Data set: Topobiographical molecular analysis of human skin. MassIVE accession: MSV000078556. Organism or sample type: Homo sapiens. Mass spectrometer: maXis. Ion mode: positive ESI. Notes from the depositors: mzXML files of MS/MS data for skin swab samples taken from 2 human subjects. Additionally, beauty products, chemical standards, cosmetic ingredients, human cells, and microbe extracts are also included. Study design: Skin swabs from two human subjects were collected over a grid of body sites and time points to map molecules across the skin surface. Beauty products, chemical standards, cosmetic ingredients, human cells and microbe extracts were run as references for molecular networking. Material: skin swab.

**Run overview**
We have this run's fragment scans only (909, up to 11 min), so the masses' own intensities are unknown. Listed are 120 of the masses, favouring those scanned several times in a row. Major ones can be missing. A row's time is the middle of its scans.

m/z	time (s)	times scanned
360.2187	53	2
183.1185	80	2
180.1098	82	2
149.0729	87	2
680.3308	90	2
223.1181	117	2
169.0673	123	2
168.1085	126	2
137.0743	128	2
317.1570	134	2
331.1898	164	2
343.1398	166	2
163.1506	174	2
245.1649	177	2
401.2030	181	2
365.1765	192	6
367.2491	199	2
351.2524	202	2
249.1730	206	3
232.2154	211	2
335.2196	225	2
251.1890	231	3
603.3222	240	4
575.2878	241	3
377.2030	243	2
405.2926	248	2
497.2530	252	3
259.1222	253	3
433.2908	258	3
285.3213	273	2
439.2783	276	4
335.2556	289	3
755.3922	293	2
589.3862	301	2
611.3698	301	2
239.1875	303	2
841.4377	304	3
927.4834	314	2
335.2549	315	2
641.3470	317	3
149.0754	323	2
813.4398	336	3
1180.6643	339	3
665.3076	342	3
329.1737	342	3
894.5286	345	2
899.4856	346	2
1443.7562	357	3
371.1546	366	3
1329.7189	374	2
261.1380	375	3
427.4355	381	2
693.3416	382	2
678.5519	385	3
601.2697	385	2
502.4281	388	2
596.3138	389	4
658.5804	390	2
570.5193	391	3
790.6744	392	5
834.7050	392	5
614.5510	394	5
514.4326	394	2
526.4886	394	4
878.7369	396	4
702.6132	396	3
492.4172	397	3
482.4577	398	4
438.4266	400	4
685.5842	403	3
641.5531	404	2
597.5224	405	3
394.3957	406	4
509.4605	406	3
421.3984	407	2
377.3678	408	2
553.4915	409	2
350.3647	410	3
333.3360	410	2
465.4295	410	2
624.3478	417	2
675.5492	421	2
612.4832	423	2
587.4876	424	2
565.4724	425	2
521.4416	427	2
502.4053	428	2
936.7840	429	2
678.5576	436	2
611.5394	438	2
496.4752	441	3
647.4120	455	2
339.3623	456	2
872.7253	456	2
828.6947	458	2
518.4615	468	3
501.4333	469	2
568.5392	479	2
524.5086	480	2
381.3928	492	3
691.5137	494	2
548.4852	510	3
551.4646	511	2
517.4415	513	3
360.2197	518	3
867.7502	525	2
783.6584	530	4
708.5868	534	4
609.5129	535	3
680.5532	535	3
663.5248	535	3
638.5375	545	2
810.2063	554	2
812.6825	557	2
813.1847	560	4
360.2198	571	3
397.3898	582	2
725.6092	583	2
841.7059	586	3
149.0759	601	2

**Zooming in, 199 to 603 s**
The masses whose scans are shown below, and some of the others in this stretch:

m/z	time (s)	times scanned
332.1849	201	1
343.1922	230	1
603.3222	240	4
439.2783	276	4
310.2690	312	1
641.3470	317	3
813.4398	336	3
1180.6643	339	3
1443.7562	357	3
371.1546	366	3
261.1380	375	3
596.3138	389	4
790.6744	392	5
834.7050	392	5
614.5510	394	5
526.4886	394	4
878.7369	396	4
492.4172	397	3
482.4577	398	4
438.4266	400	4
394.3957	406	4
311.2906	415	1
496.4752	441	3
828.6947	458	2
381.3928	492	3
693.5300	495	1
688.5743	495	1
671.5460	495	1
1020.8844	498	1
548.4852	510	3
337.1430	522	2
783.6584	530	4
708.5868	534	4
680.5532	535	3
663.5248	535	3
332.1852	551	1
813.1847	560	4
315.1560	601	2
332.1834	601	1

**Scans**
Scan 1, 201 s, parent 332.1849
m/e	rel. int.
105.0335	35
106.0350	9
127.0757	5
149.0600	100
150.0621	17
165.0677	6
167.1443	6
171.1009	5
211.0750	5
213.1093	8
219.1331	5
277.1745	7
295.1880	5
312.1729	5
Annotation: Tentative composition C19H26NO4+. Estimated probability 0.81.
Peak formulas, by exact mass: m/z 105.0335 C7H5O+; m/z 127.0757 C7H11O2+; m/z 149.0600 C9H9O2+ (C10H17NO2 lost); m/z 165.0677 C13H9+; m/z 171.1009 C9H15O3+ (C10H11NO lost); m/z 213.1093 C11H17O4+ (C8H9N lost)

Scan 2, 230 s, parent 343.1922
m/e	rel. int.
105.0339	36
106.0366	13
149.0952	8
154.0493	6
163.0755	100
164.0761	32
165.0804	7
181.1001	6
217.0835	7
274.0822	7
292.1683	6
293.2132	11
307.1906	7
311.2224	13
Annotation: Tentative composition C21H27O4+. Estimated probability 0.66.
Peak formulas, by exact mass: m/z 105.0339 C7H5O+; m/z 149.0952 C10H13O+ (C11H14O3 lost); m/z 163.0755 C10H11O2+ (C11H16O2 lost); m/z 181.1001 C14H13+ (C7H14O4 lost); m/z 217.0835 C13H13O3+ (C8H14O lost)

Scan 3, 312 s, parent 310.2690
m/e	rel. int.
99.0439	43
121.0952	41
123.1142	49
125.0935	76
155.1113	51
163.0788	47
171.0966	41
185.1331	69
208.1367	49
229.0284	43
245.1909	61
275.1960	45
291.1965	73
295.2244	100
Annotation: Tentative composition C17H37NNaO2+. Another ion of the same compound would help confirm this.

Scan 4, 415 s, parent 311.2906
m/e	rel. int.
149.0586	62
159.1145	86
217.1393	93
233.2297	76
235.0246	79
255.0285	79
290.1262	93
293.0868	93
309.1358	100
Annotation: Tentative composition C20H39O2+. A better scan would help confirm this.

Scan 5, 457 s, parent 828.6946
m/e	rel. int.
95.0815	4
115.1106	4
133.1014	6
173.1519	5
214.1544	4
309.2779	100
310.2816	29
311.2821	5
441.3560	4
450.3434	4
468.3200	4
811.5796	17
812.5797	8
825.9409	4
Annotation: Tentative composition C48H94NO9+. Estimated probability 0.55.
Peak formulas, by exact mass: m/z 115.1106 C7H15O+; m/z 133.1014 C10H13+; m/z 173.1519 C10H21O2+; m/z 309.2779 C20H37O2+; m/z 450.3434 C23H48NO7+

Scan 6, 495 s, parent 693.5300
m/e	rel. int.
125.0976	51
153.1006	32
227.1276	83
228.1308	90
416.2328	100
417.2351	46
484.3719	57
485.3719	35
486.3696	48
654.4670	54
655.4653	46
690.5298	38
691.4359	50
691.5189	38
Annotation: Tentative composition C39H74NaO8+. Another ion of the same compound would help confirm this.

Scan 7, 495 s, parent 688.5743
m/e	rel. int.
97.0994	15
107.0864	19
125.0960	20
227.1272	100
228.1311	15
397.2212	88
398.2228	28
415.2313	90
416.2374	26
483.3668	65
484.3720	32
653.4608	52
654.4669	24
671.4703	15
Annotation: Ion C39H78NO8+, likely [M+NH4]+ of C39H74O8; structure open. Much of the strong signal is not assigned to this ion.

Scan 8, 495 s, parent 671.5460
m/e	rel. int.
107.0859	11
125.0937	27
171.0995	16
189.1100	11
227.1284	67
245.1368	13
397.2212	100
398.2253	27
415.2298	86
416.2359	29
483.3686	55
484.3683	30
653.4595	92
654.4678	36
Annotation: Appears at about the same time as scan 7, and together they fit one molecule, C39H74O8, as [M+NH4]+ there and [M+H]+ here. So this ion is probably C39H75O8+.

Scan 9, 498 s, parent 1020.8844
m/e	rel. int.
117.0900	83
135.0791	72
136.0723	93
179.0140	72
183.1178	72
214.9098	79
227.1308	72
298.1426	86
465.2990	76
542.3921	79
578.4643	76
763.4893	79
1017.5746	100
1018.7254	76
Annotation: Tentative composition C66H118NO6+. A better scan would help confirm this.

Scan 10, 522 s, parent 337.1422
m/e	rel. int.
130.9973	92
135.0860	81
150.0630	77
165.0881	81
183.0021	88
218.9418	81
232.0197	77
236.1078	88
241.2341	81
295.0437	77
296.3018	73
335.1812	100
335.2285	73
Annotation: Tentative composition C19H22NaO4+. Another ion of the same compound would help confirm this.

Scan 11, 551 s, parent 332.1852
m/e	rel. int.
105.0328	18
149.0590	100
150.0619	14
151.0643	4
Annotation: Tentative composition C19H26NO4+. Estimated probability 0.74. Class: Benzene and substituted derivatives. A better scan would help confirm this.
Peak formulas, by exact mass: m/z 105.0328 C7H5O+; m/z 149.0590 C9H9O2+ (C10H17NO2 lost)

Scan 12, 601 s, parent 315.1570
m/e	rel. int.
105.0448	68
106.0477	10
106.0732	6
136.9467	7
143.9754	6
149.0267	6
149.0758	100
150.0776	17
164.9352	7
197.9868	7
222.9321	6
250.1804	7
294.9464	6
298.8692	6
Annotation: Tentative composition C19H23O4+. A better scan would help confirm this. Much of the strong signal is not assigned to this ion.

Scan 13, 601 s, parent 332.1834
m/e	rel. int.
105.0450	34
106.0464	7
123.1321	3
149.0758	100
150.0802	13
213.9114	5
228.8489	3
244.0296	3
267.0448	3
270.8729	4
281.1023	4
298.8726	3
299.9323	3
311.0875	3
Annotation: Tentative composition C19H26NO4+. A better scan would help confirm this. Much of the strong signal is not assigned to this ion.

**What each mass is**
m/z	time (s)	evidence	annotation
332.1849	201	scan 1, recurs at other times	tentatively C19H26NO4+ (perhaps background, or a peak's tail)
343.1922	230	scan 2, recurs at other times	tentatively C21H27O4+ (perhaps background, or a peak's tail)
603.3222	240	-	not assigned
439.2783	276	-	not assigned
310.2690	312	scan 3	tentatively C17H37NNaO2+
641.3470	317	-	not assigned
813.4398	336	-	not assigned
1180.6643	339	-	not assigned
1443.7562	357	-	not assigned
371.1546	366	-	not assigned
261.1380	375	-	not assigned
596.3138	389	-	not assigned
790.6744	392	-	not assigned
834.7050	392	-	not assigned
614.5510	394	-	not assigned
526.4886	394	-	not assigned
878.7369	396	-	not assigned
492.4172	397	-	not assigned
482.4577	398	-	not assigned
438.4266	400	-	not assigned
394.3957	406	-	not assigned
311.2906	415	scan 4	tentatively C20H39O2+
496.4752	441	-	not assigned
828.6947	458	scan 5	tentatively C48H94NO9+
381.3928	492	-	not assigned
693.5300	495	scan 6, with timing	probably [M+Na]+ of the molecule that gives 688.5743 (C39H74O8)
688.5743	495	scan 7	probably C39H74O8 [M+NH4]+ (the spectrum may be mixed)
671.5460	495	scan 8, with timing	probably [M+H]+ of the molecule that gives 688.5743 (C39H74O8)
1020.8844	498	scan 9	tentatively C66H118NO6+
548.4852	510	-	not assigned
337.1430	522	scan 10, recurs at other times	tentatively C19H22NaO4+ (perhaps background, or a peak's tail)
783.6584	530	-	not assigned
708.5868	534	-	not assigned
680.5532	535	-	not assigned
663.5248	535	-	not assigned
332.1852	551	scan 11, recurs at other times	tentatively C19H26NO4+ (perhaps background, or a peak's tail)
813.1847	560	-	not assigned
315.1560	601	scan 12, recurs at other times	tentatively C19H23O4+ (the spectrum may be mixed) (perhaps background, or a peak's tail)
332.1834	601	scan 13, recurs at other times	tentatively C19H26NO4+ (the spectrum may be mixed) (perhaps background, or a peak's tail)

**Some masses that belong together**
- At 495 s, 3 masses probably come from one molecule, C39H74O8: 688.5743 [M+NH4]+, 671.5460 [M+H]+ and 693.5300 [M+Na]+.